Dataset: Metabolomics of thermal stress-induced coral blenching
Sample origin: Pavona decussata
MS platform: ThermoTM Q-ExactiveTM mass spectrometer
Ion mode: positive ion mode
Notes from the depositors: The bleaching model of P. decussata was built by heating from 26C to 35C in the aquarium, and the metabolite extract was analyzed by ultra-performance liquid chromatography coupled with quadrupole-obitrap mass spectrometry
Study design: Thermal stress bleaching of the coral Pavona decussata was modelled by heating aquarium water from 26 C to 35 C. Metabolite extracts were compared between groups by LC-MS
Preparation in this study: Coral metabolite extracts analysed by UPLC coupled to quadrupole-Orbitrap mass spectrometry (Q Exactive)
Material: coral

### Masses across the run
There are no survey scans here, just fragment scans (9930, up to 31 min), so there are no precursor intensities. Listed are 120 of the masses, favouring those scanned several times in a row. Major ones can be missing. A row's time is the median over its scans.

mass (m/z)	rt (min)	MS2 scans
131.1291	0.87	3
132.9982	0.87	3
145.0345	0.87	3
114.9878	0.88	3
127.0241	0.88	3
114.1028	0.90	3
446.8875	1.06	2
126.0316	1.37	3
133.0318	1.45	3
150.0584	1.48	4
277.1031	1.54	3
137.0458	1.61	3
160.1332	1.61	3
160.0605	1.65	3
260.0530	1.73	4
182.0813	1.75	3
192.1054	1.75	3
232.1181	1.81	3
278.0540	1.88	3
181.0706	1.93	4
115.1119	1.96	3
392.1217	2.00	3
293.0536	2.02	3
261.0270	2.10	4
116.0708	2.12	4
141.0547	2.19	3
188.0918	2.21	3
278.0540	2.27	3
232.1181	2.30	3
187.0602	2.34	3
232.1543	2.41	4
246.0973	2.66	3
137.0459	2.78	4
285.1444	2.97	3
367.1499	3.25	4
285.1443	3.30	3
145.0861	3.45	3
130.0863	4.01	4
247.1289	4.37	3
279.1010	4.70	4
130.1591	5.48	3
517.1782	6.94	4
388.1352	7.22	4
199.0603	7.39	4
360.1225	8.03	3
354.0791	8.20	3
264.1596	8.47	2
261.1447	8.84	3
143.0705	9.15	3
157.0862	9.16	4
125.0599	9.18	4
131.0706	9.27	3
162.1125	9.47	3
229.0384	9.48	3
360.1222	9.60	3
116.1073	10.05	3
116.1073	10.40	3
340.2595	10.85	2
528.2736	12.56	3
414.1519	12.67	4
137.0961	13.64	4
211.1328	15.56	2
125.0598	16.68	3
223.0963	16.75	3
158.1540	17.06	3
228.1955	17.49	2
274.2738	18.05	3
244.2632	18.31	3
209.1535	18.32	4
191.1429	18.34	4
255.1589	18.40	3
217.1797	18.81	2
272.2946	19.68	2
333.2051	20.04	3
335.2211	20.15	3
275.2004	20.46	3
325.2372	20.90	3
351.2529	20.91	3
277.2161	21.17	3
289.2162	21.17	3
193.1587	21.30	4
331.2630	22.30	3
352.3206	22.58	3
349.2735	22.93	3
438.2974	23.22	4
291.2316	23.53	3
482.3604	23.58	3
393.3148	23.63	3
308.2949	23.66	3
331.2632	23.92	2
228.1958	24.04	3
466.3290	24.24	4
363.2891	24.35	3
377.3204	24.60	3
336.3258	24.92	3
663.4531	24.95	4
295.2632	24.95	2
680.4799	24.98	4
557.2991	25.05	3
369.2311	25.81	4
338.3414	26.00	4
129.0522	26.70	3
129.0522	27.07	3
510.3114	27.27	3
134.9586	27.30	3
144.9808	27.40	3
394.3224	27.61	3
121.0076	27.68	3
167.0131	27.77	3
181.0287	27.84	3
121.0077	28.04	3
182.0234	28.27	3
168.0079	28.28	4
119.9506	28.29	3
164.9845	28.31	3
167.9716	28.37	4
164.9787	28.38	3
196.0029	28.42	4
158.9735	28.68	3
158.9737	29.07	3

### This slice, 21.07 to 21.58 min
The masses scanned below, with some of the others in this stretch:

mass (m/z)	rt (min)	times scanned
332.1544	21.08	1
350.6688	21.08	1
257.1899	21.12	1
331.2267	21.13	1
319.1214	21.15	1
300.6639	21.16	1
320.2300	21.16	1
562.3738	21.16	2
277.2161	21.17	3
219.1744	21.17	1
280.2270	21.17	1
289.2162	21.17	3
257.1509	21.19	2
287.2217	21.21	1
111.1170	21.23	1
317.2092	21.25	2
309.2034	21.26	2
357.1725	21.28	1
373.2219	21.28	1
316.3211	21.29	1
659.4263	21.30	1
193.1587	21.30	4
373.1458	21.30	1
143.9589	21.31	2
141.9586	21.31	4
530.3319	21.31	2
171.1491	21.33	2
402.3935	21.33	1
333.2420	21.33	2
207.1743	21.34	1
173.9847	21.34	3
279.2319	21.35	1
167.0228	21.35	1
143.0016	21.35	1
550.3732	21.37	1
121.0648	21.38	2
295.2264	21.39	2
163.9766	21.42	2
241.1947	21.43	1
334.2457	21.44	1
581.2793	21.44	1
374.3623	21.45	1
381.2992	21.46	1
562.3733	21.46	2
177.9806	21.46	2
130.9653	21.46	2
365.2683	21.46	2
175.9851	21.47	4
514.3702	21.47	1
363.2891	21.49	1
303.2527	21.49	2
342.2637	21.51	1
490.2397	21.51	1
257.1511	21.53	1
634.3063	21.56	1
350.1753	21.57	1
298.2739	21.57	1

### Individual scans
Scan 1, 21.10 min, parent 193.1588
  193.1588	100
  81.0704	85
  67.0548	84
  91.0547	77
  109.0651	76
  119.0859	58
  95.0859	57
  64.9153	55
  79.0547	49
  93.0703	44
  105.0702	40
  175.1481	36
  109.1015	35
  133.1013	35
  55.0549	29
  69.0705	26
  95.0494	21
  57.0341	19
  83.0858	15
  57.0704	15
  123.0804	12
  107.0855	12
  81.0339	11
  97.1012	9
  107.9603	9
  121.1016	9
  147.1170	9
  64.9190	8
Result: Ion formula C13H21O+; adduct and structure open. May be an in-source fragment. (p = 1.00).
Peak assignments: 55.0549 = C4H7+; 57.0341 = C3H5O+; 57.0704 = C4H9+; 67.0548 = C5H7+; 69.0705 = C5H9+; 79.0547 = C6H7+; 81.0339 = C5H5O+; 81.0704 = C6H9+; 83.0858 = C6H11+; 91.0547 = C7H7+; 93.0703 = C7H9+; 95.0494 = C6H7O+ (loss of C7H14); 95.0859 = C7H11+ (loss of C6H10O); 97.1012 = C7H13+ (loss of C6H8O); 105.0702 = C8H9+ (loss of C5H12O); 107.0855 = C8H11+ (loss of C5H10O); 109.0651 = C7H9O+ (loss of C6H12); 109.1015 = C8H13+ (loss of C5H8O); 119.0859 = C9H11+ (loss of C4H10O); 121.1016 = C9H13+ (loss of C4H8O); 123.0804 = C8H11O+ (loss of C5H10); 133.1013 = C10H13+ (loss of C3H8O); 147.1170 = C11H15+ (loss of C2H6O); 175.1481 = C13H19+ (loss of H2O); 193.1588 = precursor

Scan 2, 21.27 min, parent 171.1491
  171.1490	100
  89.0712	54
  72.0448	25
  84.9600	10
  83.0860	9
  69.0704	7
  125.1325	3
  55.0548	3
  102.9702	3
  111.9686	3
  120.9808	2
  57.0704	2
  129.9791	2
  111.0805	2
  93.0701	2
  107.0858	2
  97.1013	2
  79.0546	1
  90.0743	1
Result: [M+H]+ of C9H18N2O; best candidate, uncertain: 3-Cyclohexyl-1,1-dimethylurea, CN(C)C(=O)NC1CCCCC1. (p = 0.62).
Peak assignments: 55.0548 = C4H7+; 69.0704 = C5H9+; 72.0448 = C3H6NO+ (loss of C6H13N); 83.0860 = C6H11+ (loss of C3H8N2O); 89.0712 = C3H9N2O+ (loss of C6H10); 171.1490 = precursor
Possible structures for C9H18N2O [M+H]+ (probability): 3-Cyclohexyl-1,1-dimethylurea, CN(C)C(=O)NC1CCCCC1 62%; something else 38%

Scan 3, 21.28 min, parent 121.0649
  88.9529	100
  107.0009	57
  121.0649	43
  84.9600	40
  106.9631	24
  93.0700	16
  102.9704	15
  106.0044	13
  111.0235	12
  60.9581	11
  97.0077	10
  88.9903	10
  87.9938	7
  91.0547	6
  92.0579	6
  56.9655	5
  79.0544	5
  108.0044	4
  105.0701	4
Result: Ion formula probably C8H9O+. May be an in-source fragment. Some main peaks are unassigned, so the spectrum may be mixed.

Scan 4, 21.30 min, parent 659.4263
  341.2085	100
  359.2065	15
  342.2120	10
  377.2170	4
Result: Formula candidates: C37H59N2O8+, score 0.37.

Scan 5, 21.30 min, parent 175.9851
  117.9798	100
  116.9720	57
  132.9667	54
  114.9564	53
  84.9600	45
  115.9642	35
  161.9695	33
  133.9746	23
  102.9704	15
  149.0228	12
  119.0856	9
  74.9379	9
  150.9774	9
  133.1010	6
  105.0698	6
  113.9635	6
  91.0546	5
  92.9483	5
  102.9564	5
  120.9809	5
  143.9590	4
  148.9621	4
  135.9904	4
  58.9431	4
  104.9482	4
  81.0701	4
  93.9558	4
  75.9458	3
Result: Likely inorganic or metal-containing ion. (p = 0.80)

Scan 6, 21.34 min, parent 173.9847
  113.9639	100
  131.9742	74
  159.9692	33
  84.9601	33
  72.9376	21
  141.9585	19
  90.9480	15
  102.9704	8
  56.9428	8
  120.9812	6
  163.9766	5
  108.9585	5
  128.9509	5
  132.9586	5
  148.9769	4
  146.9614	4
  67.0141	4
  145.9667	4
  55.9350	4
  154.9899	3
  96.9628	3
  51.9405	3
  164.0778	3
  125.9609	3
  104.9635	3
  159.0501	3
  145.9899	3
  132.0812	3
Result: Likely inorganic or metal-containing ion. (p = 0.80)

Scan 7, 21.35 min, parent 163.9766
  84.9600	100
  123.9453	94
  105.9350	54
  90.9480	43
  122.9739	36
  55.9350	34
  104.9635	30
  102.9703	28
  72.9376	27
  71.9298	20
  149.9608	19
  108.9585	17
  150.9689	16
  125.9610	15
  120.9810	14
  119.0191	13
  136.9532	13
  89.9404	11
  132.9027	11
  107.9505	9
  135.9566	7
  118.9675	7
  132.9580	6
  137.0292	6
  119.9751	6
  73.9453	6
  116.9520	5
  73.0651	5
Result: Likely inorganic or metal-containing ion. (p = 0.80)

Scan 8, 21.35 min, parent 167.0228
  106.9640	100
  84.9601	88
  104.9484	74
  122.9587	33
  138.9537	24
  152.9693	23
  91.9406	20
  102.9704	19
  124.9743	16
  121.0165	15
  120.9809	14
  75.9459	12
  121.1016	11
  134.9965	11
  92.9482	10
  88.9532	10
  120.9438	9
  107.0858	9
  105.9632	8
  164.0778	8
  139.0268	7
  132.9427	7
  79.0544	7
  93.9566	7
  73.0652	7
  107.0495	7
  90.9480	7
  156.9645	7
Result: Likely inorganic or metal-containing ion. (p = 0.80)

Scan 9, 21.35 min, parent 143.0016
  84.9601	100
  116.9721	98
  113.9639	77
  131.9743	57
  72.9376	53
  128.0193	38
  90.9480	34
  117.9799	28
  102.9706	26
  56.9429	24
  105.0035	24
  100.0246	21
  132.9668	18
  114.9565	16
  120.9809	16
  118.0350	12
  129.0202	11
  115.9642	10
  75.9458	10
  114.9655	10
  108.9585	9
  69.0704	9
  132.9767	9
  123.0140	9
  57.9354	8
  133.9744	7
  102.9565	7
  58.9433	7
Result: Likely inorganic or metal-containing ion. (p = 0.80)

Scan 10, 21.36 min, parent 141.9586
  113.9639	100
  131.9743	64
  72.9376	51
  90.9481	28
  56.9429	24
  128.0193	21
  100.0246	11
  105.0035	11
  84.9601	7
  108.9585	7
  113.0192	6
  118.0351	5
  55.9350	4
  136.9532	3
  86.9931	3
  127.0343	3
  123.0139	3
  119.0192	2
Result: Reads as iron adduct ion (FeC3H4NO2+). (p = 0.93)

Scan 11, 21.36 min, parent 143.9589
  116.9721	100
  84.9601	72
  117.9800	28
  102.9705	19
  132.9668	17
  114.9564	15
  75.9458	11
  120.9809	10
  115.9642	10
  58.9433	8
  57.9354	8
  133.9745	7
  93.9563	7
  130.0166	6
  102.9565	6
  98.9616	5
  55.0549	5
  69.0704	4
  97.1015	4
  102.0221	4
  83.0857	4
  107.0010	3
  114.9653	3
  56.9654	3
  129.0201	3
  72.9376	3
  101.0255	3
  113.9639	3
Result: Likely inorganic or metal-containing ion. (p = 0.80)

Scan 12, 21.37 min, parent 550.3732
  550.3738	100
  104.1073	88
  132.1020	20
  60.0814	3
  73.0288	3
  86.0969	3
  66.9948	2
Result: Formula candidates: C31H52NO7+, score 0.84. The first would be C31H51NO7 as [M+H]+. Assuming C31H52NO7+: assigned ions: 132.1020 C6H14NO2+, 104.1073 C5H14NO+.

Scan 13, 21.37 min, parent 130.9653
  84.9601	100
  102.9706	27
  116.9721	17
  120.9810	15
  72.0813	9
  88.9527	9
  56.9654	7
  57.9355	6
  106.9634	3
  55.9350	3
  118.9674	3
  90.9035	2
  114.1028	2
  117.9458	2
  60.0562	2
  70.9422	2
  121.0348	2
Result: Likely inorganic or metal-containing ion. (p = 0.80)

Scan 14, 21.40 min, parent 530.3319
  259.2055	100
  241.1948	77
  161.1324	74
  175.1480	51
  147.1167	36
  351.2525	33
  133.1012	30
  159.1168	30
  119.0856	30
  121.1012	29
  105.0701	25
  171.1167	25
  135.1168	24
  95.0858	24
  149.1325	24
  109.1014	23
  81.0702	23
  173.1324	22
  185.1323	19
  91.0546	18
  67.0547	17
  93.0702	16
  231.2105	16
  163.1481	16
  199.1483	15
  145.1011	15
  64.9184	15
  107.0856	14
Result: Ion C27H48NO9+, likely [M+NH4]+ of C27H44O9; structure open. (p = 0.97).
Peak assignments: 67.0547 = C5H7+; 81.0702 = C6H9+; 91.0546 = C7H7+; 93.0702 = C7H9+; 95.0858 = C7H11+; 105.0701 = C8H9+; 107.0856 = C8H11+; 109.1014 = C8H13+; 119.0856 = C9H11+; 121.1012 = C9H13+; 133.1012 = C10H13+; 135.1168 = C10H15+; 145.1011 = C11H13+; 147.1167 = C11H15+; 149.1325 = C11H17+; 159.1168 = C12H15+; 161.1324 = C12H17+; 163.1481 = C12H19+; 171.1167 = C13H15+; 173.1324 = C13H17+; 175.1480 = C13H19+; 185.1323 = C14H17+; 199.1483 = C15H19+; 231.2105 = C17H27+; 241.1948 = C18H25+; 259.2055 = C18H27O+; 351.2525 = C21H35O4+

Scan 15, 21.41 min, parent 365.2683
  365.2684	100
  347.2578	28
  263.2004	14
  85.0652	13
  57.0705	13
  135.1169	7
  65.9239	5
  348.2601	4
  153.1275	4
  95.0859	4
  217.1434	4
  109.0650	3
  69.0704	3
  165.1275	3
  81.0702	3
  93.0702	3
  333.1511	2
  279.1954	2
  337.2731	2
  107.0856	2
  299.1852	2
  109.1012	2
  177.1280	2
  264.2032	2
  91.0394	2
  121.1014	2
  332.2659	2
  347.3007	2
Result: Ion formula C22H37O4+; adduct and structure open. (p = 0.99).
Peak assignments: 57.0705 = C4H9+; 69.0704 = C5H9+; 81.0702 = C6H9+; 85.0652 = C5H9O+; 91.0394 = C3H7O3+; 93.0702 = C7H9+; 95.0859 = C7H11+; 107.0856 = C8H11+; 109.0650 = C7H9O+; 109.1012 = C8H13+; 121.1014 = C9H13+; 135.1169 = C10H15+; 153.1275 = C10H17O+; 165.1275 = C11H17O+; 177.1280 = C12H17O+; 217.1434 = C11H21O4+; 263.2004 = C17H27O2+; 279.1954 = C17H27O3+ (loss of C5H10O); 337.2731 = C21H37O3+ (loss of CO); 347.2578 = C22H35O3+ (loss of H2O); 365.2684 = precursor

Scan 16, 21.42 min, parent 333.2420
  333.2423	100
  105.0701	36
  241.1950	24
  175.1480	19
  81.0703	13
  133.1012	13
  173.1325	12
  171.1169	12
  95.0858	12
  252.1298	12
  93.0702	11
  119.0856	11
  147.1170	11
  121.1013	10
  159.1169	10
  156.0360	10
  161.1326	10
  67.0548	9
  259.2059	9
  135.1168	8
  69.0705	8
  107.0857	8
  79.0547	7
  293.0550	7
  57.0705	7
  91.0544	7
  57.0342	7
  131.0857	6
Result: Ion formula C21H33O3+; adduct and structure open. (p = 0.99).
Peak assignments: 57.0342 = C3H5O+; 57.0705 = C4H9+; 67.0548 = C5H7+; 69.0705 = C5H9+; 79.0547 = C6H7+; 81.0703 = C6H9+; 91.0544 = C7H7+; 93.0702 = C7H9+; 95.0858 = C7H11+; 105.0701 = C8H9+; 107.0857 = C8H11+; 119.0856 = C9H11+; 121.1013 = C9H13+; 131.0857 = C10H11+; 133.1012 = C10H13+; 135.1168 = C10H15+; 147.1170 = C11H15+; 159.1169 = C12H15+; 161.1326 = C12H17+; 171.1169 = C13H15+; 173.1325 = C13H17+; 175.1480 = C13H19+; 241.1950 = C18H25+ (loss of C3H8O3); 259.2059 = C18H27O+ (loss of C3H6O2); 333.2423 = precursor

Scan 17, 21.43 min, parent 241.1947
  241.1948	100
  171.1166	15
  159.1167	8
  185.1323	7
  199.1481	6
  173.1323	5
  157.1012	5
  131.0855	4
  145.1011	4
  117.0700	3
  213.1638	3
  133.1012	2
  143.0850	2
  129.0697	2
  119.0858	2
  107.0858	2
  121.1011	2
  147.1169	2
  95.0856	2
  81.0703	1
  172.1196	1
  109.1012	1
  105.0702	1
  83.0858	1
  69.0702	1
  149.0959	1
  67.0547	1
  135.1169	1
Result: Ion formula C18H25+; adduct and structure open. (p = 0.99).
Peak assignments: 67.0547 = C5H7+; 69.0702 = C5H9+; 81.0703 = C6H9+; 83.0858 = C6H11+; 95.0856 = C7H11+; 105.0702 = C8H9+; 107.0858 = C8H11+; 109.1012 = C8H13+; 117.0700 = C9H9+; 119.0858 = C9H11+; 121.1011 = C9H13+; 129.0697 = C10H9+; 131.0855 = C10H11+; 133.1012 = C10H13+; 135.1169 = C10H15+; 143.0850 = C11H11+ (loss of C7H14); 145.1011 = C11H13+ (loss of C7H12); 147.1169 = C11H15+ (loss of C7H10); 157.1012 = C12H13+ (loss of C6H12); 159.1167 = C12H15+ (loss of C6H10); 171.1166 = C13H15+ (loss of C5H10); 173.1323 = C13H17+ (loss of C5H8); 185.1323 = C14H17+ (loss of C4H8); 199.1481 = C15H19+ (loss of C3H6); 213.1638 = C16H21+ (loss of C2H4); 241.1948 = precursor

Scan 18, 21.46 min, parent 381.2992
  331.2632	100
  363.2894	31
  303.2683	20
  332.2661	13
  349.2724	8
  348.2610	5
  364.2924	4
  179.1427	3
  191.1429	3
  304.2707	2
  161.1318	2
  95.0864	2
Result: Ion C23H41O4+, likely [M+H]+ of C23H40O4; structure open. (p = 0.85).
Peak assignments: 303.2683 = C21H35O+ (loss of C2H6O3); 331.2632 = C22H35O2+; 363.2894 = C23H39O3+ (loss of H2O)

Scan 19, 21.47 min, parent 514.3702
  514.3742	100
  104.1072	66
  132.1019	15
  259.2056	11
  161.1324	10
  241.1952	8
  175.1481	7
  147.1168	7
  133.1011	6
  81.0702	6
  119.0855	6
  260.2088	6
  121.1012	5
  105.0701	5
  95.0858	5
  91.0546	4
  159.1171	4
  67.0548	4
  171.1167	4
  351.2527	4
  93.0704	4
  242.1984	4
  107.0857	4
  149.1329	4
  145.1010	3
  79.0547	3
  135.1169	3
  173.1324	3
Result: Low-mass fragments fit 173.1324 C13H17+, 171.1167 C13H15+, 161.1324 C12H17+, 159.1171 C12H15+, 149.1329 C11H17+, 147.1168 C11H15+, 145.1010 C11H13+, 135.1169 C10H15+, 133.1011 C10H13+, 132.1019 C6H14NO2+, 121.1012 C9H13+, 119.0855 C9H11+, 107.0857 C8H11+, 105.0701 C8H9+, 104.1072 C5H14NO+, 95.0858 C7H11+, 93.0704 C7H9+, 91.0546 C7H7+, 81.0702 C6H9+, 79.0547 C6H7+, 67.0548 C5H7+. Often a marker: 104.1072 (choline); isomers are possible.

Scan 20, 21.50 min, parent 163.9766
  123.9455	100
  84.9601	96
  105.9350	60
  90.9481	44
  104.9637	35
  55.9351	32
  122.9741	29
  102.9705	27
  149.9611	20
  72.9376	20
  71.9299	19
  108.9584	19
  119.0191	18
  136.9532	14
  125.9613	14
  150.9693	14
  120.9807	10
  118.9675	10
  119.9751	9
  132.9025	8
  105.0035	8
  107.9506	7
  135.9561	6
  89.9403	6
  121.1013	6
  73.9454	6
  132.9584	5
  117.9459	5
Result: Likely inorganic or metal-containing ion. (p = 0.80)

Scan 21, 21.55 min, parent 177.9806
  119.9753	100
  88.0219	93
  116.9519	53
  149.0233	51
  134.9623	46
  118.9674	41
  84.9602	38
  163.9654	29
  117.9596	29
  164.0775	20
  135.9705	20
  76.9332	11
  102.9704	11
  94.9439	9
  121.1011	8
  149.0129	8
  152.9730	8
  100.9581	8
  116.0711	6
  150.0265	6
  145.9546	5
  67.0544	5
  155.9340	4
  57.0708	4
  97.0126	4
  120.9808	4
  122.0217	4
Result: Likely inorganic or metal-containing ion. (p = 0.80)

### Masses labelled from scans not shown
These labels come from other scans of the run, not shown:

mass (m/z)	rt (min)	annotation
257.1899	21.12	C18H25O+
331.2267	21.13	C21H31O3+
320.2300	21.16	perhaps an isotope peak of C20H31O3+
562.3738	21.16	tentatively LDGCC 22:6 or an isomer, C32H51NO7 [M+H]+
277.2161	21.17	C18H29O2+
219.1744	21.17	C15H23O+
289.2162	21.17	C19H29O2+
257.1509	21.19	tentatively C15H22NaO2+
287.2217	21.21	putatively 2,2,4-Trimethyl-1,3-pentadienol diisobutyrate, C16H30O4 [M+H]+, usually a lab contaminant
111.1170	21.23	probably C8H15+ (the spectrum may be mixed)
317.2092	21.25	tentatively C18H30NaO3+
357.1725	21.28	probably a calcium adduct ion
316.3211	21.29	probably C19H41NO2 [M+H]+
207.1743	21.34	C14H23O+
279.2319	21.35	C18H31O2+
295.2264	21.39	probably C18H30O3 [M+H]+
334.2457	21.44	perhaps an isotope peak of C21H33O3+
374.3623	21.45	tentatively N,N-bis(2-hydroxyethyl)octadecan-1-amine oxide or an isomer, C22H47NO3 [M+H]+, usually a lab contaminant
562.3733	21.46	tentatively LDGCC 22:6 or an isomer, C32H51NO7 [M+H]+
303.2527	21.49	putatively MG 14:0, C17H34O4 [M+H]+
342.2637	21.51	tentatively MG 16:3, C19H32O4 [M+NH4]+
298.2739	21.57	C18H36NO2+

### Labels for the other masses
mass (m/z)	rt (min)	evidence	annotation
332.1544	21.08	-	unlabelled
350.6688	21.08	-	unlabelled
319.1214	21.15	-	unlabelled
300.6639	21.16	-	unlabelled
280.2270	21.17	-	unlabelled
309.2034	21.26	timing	probably [M+Na]+ of the molecule that gives 287.2217 (C16H30O4), usually a lab contaminant
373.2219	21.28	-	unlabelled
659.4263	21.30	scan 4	unlabelled
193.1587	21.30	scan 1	C13H21O+
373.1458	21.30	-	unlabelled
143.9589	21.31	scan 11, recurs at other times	probably an inorganic or metal-containing ion (perhaps background, or a peak's tail)
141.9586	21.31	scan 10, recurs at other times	probably an iron adduct ion (perhaps background, or a peak's tail)
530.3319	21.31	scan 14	probably C27H44O9 [M+NH4]+
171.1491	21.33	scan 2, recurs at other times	tentatively 3-Cyclohexyl-1,1-dimethylurea, C9H18N2O [M+H]+ (perhaps background, or a peak's tail)
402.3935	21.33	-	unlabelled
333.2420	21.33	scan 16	C21H33O3+
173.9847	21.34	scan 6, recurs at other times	probably an inorganic or metal-containing ion (perhaps background, or a peak's tail)
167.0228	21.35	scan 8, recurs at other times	probably an inorganic or metal-containing ion (perhaps background, or a peak's tail)
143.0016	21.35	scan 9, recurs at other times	probably an inorganic or metal-containing ion (perhaps background, or a peak's tail)
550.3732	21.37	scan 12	unlabelled
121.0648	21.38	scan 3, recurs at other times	tentatively C8H9O+ (the spectrum may be mixed) (perhaps background, or a peak's tail)
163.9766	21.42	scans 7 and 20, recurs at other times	probably an inorganic or metal-containing ion (perhaps background, or a peak's tail)
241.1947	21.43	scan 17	C18H25+
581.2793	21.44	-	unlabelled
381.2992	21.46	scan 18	probably C23H40O4 [M+H]+
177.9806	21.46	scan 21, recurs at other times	probably an inorganic or metal-containing ion (perhaps background, or a peak's tail)
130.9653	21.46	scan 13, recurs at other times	probably an inorganic or metal-containing ion (perhaps background, or a peak's tail)
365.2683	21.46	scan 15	C22H37O4+
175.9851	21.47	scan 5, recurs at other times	probably an inorganic or metal-containing ion (perhaps background, or a peak's tail)
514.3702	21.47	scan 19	unlabelled
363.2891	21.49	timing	probably [M+H-H2O]+ of the molecule that gives 381.2992 (C23H40O4)
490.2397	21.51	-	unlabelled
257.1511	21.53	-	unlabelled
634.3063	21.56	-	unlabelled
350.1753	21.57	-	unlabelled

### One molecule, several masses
- At 21.21 min, 2 masses probably come from one molecule, putatively 2,2,4-Trimethyl-1,3-pentadienol diisobutyrate (C16H30O4), usually a lab contaminant: 287.2217 [M+H]+ and 309.2034 [M+Na]+.
- At 21.46 min, 2 masses probably come from one molecule, C23H40O4: 381.2992 [M+H]+ and 363.2891 [M+H-H2O]+.